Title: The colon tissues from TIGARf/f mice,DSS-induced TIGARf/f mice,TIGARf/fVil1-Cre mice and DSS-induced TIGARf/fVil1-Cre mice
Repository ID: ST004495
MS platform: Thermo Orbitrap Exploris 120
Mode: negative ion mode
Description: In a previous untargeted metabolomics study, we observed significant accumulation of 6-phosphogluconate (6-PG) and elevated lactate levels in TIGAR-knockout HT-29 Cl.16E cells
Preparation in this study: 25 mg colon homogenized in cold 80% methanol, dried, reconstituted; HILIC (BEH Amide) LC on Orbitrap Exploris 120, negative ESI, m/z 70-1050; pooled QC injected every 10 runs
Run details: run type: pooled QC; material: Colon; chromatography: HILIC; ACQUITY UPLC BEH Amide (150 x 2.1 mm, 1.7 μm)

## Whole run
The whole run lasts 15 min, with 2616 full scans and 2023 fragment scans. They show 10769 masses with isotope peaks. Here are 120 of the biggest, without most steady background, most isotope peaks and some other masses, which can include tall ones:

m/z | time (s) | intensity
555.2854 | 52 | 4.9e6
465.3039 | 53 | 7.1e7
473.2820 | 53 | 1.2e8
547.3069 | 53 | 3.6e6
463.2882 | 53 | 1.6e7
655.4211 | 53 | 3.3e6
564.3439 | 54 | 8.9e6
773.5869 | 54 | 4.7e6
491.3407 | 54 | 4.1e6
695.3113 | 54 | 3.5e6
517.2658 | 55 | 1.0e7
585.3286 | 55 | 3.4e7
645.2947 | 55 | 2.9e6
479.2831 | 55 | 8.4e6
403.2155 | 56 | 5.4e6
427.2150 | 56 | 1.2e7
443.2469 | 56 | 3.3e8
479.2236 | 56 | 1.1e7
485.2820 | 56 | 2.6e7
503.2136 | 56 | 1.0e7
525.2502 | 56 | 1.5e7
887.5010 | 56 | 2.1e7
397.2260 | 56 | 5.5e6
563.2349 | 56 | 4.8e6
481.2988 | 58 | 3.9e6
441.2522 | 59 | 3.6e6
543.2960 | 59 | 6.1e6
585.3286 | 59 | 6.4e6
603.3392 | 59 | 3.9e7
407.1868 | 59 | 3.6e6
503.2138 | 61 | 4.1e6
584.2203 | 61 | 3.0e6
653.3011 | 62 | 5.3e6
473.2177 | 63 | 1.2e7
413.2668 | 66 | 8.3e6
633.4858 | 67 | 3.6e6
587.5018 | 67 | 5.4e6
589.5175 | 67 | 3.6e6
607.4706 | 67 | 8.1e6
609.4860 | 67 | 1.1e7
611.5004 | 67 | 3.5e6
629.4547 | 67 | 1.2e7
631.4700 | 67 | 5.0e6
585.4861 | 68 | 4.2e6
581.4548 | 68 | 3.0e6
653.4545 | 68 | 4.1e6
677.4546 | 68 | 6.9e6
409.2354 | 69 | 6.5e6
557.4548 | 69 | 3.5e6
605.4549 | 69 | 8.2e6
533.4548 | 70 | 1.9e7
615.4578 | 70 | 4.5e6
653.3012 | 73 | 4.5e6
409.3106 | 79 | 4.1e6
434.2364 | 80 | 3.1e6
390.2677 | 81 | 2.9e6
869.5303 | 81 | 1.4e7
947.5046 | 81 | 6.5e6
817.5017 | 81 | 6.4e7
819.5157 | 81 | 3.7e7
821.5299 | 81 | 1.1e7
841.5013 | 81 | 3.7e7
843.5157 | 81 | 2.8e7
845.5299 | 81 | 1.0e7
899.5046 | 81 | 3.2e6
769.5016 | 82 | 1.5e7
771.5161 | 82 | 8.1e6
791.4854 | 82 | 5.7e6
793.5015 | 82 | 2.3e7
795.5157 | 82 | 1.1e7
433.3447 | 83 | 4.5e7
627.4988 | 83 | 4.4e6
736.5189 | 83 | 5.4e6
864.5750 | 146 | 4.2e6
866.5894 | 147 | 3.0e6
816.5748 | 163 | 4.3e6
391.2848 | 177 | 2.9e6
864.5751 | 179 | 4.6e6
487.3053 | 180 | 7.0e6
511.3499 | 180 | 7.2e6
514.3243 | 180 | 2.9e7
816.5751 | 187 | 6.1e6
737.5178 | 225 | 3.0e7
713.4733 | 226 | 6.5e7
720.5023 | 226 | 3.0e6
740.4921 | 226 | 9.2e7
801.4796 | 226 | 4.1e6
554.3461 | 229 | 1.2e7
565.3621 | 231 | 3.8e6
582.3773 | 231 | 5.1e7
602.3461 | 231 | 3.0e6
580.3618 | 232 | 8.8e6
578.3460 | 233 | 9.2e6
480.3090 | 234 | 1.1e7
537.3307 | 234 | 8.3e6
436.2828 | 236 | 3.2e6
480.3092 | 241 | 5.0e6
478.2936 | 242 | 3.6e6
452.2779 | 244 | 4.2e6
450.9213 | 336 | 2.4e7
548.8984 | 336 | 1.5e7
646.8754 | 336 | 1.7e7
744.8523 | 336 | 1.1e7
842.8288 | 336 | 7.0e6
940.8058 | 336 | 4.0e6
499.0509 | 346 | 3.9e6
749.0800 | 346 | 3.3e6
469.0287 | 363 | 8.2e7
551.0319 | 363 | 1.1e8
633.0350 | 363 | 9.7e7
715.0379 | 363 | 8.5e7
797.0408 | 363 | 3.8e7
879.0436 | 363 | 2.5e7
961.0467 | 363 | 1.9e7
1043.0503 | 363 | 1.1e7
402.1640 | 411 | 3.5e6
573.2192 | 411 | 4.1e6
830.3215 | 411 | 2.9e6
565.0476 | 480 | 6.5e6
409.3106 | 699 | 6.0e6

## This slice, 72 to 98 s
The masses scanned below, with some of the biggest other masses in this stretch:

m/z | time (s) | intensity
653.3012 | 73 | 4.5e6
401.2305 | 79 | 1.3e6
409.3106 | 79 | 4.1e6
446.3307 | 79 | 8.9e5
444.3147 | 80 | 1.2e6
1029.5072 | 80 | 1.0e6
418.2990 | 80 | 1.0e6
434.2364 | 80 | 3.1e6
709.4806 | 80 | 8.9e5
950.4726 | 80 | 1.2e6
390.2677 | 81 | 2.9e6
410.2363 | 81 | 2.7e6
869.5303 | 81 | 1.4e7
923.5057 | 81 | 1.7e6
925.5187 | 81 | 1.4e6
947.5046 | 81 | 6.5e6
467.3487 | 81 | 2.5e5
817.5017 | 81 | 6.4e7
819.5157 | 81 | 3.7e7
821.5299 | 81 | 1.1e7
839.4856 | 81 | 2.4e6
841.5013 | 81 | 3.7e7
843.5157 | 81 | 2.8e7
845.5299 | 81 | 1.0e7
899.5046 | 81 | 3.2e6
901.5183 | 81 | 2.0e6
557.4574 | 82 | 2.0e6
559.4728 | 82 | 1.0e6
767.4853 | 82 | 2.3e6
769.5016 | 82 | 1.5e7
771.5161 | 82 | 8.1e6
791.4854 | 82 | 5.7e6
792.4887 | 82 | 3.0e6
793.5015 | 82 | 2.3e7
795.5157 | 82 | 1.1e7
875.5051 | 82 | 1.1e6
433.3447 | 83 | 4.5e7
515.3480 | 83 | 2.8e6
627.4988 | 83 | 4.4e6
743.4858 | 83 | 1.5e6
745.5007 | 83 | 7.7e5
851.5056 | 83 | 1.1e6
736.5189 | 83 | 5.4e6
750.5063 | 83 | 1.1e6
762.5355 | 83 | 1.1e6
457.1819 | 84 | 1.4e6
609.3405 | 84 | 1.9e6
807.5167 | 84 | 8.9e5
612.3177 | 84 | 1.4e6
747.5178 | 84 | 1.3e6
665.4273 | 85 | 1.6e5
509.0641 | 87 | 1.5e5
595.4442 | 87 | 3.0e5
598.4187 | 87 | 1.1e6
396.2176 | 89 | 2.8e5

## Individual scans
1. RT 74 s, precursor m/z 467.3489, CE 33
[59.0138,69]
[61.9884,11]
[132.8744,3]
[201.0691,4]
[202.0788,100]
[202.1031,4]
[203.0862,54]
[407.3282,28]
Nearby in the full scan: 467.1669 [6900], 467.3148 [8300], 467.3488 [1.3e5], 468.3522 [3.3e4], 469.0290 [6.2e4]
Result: Neutral losses: C2H4O2 to 407.3282. Fragments with one fitting formula: 59.0138 C2H3O2-. No formula scored well. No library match.

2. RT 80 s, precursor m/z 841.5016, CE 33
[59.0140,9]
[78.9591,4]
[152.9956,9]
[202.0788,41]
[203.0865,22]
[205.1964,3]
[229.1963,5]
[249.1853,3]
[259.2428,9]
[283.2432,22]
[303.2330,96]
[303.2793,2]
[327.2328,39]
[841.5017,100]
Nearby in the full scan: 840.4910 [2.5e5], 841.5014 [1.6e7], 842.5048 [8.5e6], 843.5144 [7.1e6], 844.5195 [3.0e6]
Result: [M-H]- of PG 20:4_22:6, C48H75O10P (rule-based lipid annotation). Double-bond positions are not determined.
Peak assignments: 841.5017 C48H74O10P- (precursor); 327.2328 C22H31O2-; 303.2330 C20H31O2-; 283.2432 C21H31-; 259.2428 C19H31-; 229.1963 C17H25-; 152.9956 C3H6O5P-; 78.9591 O3P-; 59.0140 C2H3O2-

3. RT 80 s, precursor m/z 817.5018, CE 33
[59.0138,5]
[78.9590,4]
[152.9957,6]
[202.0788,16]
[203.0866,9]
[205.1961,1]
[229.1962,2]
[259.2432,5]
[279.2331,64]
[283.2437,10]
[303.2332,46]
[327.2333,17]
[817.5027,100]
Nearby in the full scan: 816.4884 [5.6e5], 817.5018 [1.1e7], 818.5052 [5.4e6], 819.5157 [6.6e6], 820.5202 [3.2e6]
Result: [M-H]- of PG 40:8, C46H75O10P (rule-based lipid annotation).
Peak assignments: 817.5027 C46H74O10P- (precursor); 327.2333 C22H31O2-; 303.2332 C20H31O2-; 283.2437 C21H31-; 279.2331 C18H31O2-; 259.2432 C19H31-; 152.9957 C3H6O5P-; 78.9590 O3P-; 59.0138 C2H3O2-

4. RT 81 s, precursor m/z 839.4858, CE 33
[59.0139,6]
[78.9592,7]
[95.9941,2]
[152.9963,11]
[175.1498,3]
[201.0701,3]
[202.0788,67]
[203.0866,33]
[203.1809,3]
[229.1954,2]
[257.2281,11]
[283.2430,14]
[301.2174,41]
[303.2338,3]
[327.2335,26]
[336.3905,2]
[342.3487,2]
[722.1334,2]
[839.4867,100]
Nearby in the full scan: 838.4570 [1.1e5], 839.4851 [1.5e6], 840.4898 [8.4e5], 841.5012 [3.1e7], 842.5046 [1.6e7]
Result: Appears at about the same time as scan 3, and together they fit one molecule, C46H75O10P, as [M-H]- there and [M+Na-2H]- here. So this ion is probably C46H73NaO10P-.
Peak assignments: 839.4867 C46H73NaO10P- (precursor); 327.2335 C22H31O2-; 303.2338 C20H31O2-; 301.2174 C20H29O2-; 283.2430 C21H31-; 257.2281 C19H29-; 203.1809 C15H23-; 78.9592 O3P-; 59.0139 C2H3O2-

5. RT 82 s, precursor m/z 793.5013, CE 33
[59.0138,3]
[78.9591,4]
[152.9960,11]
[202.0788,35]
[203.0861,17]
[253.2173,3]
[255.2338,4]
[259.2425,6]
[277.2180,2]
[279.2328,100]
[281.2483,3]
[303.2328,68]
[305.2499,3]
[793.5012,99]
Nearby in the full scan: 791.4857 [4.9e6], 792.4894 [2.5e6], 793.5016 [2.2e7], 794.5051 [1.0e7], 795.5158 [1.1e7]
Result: [M-H]- of PG 18:2_20:4, C44H75O10P (rule-based lipid annotation).
Peak assignments: 793.5012 C44H74O10P- (precursor); 303.2328 C20H31O2-; 279.2328 C18H31O2-; 259.2425 C19H31-; 255.2338 C16H31O2-; 152.9960 C3H6O5P-

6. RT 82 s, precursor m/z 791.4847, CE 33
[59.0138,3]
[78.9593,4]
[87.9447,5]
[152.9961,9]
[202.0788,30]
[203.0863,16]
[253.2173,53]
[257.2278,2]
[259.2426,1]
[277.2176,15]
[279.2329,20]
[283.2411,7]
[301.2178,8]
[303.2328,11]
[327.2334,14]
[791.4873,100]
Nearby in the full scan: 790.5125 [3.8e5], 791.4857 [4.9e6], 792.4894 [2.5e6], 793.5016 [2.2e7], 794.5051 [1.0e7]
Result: Best ion formula, uncertain: C42H73NaO10P-.
Peak assignments: 791.4873 C42H73NaO10P- (precursor); 327.2334 C22H31O2-; 303.2328 C20H31O2-; 301.2178 C20H29O2-; 279.2329 C18H31O2-; 277.2176 C18H29O2-; 257.2278 C19H29-; 253.2173 C16H29O2-; 78.9593 O3P-; 59.0138 C2H3O2-

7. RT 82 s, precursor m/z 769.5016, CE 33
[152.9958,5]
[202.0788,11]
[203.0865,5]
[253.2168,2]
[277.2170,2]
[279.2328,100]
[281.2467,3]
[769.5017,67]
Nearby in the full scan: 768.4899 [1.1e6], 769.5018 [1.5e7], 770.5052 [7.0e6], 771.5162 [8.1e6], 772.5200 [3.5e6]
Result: The fragments point to phosphatidylglycerol (or its isomer BMP): PG 18:2_18:2, C42H75O10P, [M-H]-.
Peak assignments: 769.5017 C42H74O10P- (precursor); 279.2328 C18H31O2-; 152.9958 C3H6O5P-

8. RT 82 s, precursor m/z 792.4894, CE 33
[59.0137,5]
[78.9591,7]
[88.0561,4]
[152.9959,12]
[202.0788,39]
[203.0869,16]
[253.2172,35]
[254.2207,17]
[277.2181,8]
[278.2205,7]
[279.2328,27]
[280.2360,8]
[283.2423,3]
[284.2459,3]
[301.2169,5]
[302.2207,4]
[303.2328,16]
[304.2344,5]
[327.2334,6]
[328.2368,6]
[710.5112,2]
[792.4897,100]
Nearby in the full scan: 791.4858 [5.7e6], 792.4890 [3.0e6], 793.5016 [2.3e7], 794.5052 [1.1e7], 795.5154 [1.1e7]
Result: Best ion formula, uncertain: C44H72O10P-.

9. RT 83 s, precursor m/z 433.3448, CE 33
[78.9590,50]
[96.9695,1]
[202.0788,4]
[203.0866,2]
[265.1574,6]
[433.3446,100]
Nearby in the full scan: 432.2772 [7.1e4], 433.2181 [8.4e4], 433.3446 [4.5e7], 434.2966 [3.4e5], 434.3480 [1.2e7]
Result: Likely formula C24H51O4P ([M-H]-, ion C24H50O4P-). (p = 0.99). Likely class: Organic phosphoric acids and derivatives.
Chance of each structure for C24H51O4P [M-H]-: didodecyl hydrogen phosphate, CCCCCCCCCCCCOP(=O)(O)OCCCCCCCCCCCC 0.44; bis(2-butyloctyl) hydrogen phosphate, CCCCCCC(CCCC)COP(=O)(O)OCC(CCCC)CCCCCC 0.10; bis(10-methylundecyl) hydrogen phosphate, CC(C)CCCCCCCCCOP(=O)(O)OCCCCCCCCCC(C)C 0.08; Tris(2-ethylhexyl)phosphate, CCCCC(CC)COP(=O)(OCC(CC)CCCC)OCC(CC)CCCC 0.04; none of these 0.34
Peak assignments: 433.3446 C24H50O4P- (precursor); 265.1574 C12H26O4P-; 78.9590 O3P-

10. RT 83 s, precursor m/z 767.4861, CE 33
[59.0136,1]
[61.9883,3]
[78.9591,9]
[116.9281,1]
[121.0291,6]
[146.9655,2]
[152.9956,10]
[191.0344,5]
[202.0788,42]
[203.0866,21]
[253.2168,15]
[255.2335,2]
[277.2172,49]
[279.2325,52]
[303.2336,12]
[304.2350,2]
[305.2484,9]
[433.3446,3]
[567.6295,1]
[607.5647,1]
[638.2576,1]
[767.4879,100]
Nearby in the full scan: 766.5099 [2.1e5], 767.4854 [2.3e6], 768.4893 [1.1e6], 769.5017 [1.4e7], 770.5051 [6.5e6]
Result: Fragments are those of a phosphatidylglycerol (or its isomer BMP). Mass fits PG 18:2_18:3, C42H73O10P, as [M-H]-. Double-bond positions are not determined.
Peak assignments: 767.4879 C42H72O10P- (precursor); 433.3446 C24H50O4P-; 305.2484 C20H33O2-; 303.2336 C20H31O2-; 279.2325 C18H31O2-; 277.2172 C18H29O2-; 253.2168 C16H29O2-; 191.0344 C10H7O4-; 152.9956 C3H6O5P-; 121.0291 C7H5O2-; 78.9591 O3P-

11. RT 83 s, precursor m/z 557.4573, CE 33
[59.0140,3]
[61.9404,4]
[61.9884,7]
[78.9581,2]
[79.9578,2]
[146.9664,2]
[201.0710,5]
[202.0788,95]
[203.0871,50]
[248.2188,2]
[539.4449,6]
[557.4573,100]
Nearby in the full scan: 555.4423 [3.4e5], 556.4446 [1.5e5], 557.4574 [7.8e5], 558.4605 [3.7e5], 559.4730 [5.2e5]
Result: Best formula C36H62O4 as [M-H]-; not identified further.

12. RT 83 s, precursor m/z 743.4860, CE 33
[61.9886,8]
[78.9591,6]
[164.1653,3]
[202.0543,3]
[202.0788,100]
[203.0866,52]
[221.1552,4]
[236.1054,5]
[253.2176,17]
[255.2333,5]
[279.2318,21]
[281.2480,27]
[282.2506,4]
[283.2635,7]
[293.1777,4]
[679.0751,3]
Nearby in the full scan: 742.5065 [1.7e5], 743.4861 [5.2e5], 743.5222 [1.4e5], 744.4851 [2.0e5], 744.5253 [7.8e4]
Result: Best ion formula, uncertain: C40H72O10P-.
Peak assignments: 283.2635 C18H35O2-; 281.2480 C18H33O2-; 255.2333 C16H31O2-; 253.2176 C16H29O2-; 78.9591 O3P-

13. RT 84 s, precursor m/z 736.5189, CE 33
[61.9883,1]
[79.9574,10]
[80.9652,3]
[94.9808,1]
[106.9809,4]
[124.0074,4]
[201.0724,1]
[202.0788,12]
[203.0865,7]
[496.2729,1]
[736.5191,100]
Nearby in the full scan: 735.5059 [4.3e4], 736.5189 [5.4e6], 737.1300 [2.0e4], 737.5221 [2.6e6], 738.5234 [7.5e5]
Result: Candidate ion formulas, none certain: C42H74NO7S-, score 0.18. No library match.

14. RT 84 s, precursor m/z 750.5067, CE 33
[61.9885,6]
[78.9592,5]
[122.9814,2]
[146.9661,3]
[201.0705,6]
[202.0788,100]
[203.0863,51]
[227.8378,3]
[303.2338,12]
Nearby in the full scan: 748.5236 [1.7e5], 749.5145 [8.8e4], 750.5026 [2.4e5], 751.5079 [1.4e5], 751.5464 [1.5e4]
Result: Candidate ion formulas, none certain: C42H73NO8P-, score 0.86. The first would be C42H74NO8P as [M-H]-. If C42H73NO8P-: fragments: 303.2338 C20H31O2-, 78.9592 O3P-. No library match.

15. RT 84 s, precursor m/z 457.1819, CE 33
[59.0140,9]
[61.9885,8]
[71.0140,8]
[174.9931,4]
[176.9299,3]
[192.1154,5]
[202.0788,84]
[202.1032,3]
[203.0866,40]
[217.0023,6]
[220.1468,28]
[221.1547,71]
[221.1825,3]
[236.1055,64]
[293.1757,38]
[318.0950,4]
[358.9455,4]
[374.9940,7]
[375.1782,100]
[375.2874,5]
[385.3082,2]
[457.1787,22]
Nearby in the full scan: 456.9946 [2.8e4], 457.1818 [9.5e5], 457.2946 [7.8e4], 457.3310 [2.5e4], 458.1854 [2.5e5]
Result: Fragments with one fitting formula: 71.0140 C3H3O2-, 59.0140 C2H3O2-. Candidate ion formulas, none certain: C20H29N2O10-, score 0.20. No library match.

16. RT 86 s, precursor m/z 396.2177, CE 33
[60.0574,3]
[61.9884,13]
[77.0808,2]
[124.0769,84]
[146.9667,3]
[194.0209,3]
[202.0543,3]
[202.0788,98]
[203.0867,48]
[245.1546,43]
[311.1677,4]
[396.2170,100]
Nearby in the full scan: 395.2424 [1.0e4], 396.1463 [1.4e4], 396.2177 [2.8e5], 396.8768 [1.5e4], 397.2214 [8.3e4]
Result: Level 4: C24H30NO4-.
Peak assignments: 396.2170 C24H30NO4- (precursor); 245.1546 C16H21O2-; 124.0769 C7H10NO-

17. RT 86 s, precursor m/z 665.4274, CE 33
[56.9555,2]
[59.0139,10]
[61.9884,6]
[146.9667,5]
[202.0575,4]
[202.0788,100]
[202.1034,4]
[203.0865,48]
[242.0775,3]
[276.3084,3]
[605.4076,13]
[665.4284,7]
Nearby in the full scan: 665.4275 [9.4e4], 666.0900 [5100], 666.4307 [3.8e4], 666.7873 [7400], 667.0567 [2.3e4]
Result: Neutral losses: C2H4O2 to 605.4076. Fragments with one fitting formula: 59.0139 C2H3O2-. No formula scored well. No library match.

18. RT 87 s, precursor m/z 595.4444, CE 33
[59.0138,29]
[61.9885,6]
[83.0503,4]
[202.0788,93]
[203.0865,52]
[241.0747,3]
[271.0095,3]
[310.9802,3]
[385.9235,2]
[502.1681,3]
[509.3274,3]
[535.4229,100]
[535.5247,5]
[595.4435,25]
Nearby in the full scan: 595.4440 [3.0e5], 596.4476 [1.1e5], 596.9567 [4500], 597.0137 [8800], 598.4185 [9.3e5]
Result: Neutral losses: C2H4O2 to 535.4229. Fragments with one fitting formula: 59.0138 C2H3O2-. Candidate ion formulas, none certain: C30H64N2O7P-, score 0.15. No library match.

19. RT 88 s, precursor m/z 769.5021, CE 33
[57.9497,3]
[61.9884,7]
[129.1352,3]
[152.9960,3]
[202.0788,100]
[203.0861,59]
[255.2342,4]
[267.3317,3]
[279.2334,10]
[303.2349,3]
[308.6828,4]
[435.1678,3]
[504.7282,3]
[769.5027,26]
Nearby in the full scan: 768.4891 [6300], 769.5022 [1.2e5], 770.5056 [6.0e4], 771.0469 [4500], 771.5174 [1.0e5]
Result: Best ion formula, uncertain: C40H75NaO10P-. This ion alone may not settle the call. (p = 0.51).
Peak assignments: 769.5027 C40H75NaO10P- (precursor); 279.2334 C18H31O2-

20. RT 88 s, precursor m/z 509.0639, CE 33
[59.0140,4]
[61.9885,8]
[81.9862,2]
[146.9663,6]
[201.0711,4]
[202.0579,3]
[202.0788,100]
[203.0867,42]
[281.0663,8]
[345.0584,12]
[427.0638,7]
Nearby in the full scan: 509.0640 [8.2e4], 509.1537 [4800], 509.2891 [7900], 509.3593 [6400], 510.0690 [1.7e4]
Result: Probably not a sample metabolite as such: copper adduct ion, CuC18H26N2O9S-. (p = 0.52)

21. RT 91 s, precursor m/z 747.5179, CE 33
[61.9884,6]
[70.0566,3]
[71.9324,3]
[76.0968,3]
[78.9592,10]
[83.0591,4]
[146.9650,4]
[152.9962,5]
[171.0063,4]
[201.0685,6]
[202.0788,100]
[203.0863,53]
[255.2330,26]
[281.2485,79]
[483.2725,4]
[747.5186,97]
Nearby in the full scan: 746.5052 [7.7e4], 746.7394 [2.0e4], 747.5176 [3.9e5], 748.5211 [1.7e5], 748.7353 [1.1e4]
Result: [M-H]- of PG 16:0_18:1, C40H77O10P (rule-based lipid annotation).
Peak assignments: 747.5186 C40H76O10P- (precursor); 281.2485 C18H33O2-; 255.2330 C16H31O2-; 171.0063 C3H8O6P-; 152.9962 C3H6O5P-; 78.9592 O3P-

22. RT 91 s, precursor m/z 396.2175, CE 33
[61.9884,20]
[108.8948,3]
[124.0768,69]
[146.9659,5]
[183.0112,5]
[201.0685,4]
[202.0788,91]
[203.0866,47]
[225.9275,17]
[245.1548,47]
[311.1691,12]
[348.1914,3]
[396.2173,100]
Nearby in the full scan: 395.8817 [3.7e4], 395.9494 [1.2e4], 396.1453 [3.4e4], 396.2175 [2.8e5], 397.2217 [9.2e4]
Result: Candidate ion formulas, none certain: C24H30NO4-, score 0.86. If C24H30NO4-: peaks explained: 245.1548 C16H21O2-, 124.0768 C7H10NO-. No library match.

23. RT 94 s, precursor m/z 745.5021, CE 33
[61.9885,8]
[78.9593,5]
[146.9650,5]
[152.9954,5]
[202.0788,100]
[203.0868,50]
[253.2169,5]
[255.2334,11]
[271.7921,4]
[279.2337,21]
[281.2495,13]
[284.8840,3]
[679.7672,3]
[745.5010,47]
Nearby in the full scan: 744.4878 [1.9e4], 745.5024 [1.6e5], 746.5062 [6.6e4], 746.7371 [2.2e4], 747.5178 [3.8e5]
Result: Fragments are those of a phosphatidylglycerol (or its isomer BMP). Mass fits PG 34:2, C40H75O10P, as [M-H]-.
Peak assignments: 745.5010 C40H74O10P- (precursor); 281.2495 C18H33O2-; 279.2337 C18H31O2-; 255.2334 C16H31O2-; 253.2169 C16H29O2-; 152.9954 C3H6O5P-; 78.9593 O3P-

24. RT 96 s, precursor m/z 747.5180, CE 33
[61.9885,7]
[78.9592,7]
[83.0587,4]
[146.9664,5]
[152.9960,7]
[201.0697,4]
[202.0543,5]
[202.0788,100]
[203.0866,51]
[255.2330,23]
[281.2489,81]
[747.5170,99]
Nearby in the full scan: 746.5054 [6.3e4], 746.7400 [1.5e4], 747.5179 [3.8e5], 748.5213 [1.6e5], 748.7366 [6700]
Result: The fragments point to phosphatidylglycerol (or its isomer BMP): PG 16:0_18:1, C40H77O10P, [M-H]-. Chain lengths come from the fragments; sn-positions and double-bond positions are open.
Peak assignments: 747.5170 C40H76O10P- (precursor); 281.2489 C18H33O2-; 255.2330 C16H31O2-; 152.9960 C3H6O5P-; 78.9592 O3P-

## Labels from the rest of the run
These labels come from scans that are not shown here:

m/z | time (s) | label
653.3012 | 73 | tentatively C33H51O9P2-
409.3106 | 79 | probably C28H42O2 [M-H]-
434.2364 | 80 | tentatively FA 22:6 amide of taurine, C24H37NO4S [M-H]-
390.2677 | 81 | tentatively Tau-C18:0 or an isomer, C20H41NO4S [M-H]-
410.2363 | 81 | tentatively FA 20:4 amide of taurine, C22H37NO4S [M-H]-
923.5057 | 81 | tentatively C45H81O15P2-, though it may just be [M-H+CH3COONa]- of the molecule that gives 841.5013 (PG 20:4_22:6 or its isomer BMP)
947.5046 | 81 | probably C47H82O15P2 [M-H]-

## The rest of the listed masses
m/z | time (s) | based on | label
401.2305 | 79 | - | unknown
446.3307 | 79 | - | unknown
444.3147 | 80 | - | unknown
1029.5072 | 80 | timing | probably [M-H+CH3COONa]- of the molecule that gives 947.5046 (C47H82O15P2)
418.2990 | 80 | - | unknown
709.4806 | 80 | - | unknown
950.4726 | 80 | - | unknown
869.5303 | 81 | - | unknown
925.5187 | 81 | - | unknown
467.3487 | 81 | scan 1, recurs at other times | unknown (perhaps background, or a peak's tail)
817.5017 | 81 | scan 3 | PG 40:8 or its isomer BMP, C46H75O10P [M-H]-
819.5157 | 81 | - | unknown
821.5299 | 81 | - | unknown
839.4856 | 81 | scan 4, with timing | probably [M+Na-2H]- of the molecule that gives 817.5017 (PG 40:8 or its isomer BMP)
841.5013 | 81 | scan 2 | PG 20:4_22:6 or its isomer BMP, C48H75O10P [M-H]-
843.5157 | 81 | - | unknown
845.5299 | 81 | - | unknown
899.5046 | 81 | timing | probably [M-H+CH3COONa]- of the molecule that gives 817.5017 (PG 40:8 or its isomer BMP)
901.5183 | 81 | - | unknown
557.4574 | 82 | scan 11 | probably C36H62O4 [M-H]-
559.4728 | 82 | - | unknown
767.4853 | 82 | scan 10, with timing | PG 18:2_18:3 or its isomer BMP, C42H73O10P [M-H]-, though it may just be [M+Na-2H]- of the molecule that gives 745.5007 (PG 34:2 or its isomer BMP)
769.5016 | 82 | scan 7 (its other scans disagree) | PG 18:2_18:2 or its isomer BMP, C42H75O10P [M-H]-
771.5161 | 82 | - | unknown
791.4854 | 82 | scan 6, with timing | probably [M+Na-2H]- of the molecule that gives 769.5016 (PG 18:2_18:2 or its isomer BMP)
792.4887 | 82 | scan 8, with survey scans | probably an isotope peak of 791.4854
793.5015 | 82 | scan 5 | PG 18:2_20:4 or its isomer BMP, C44H75O10P [M-H]-
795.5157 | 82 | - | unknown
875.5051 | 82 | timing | probably [M-H+CH3COONa]- of the molecule that gives 793.5015 (PG 18:2_20:4 or its isomer BMP)
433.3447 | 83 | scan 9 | probably C24H51O4P [M-H]-
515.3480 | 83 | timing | probably [M-H+CH3COONa]- of the molecule that gives 433.3447 (C24H51O4P)
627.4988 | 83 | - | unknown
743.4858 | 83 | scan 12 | tentatively C40H72O10P-
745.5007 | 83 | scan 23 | PG 34:2 or its isomer BMP, C40H75O10P [M-H]-
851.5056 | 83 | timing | probably [M-H+CH3COONa]- of the molecule that gives 769.5016 (PG 18:2_18:2 or its isomer BMP)
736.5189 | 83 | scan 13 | unknown
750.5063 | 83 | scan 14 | unknown
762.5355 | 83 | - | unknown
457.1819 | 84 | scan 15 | unknown
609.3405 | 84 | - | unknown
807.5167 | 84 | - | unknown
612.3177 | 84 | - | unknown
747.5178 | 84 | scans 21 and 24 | PG 16:0_18:1 or its isomer BMP, C40H77O10P [M-H]-
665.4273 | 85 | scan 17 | unknown
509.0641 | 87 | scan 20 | probably a copper adduct ion
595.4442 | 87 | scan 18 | unknown
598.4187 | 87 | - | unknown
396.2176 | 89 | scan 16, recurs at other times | C24H30NO4- (perhaps background, or a peak's tail)

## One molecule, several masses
- At 81 s, 2 masses probably come from one molecule, C47H82O15P2: 947.5046 [M-H]- and 1029.5072 [M-H+CH3COONa]-.
- At 81 s, 3 masses probably come from one molecule, PG 40:8 or its isomer BMP (C46H75O10P): 817.5017 [M-H]-, 839.4856 [M+Na-2H]- and 899.5046 [M-H+CH3COONa]-.
- At 82 s, 2 masses probably come from one molecule, PG 18:2_20:4 or its isomer BMP (C44H75O10P): 793.5015 [M-H]- and 875.5051 [M-H+CH3COONa]-.
- At 82 s, 3 masses probably come from one molecule, PG 18:2_18:2 or its isomer BMP (C42H75O10P): 769.5016 [M-H]-, 791.4854 [M+Na-2H]- and 851.5056 [M-H+CH3COONa]-.
- At 83 s, 2 masses probably come from one molecule, C24H51O4P: 433.3447 [M-H]- and 515.3480 [M-H+CH3COONa]-.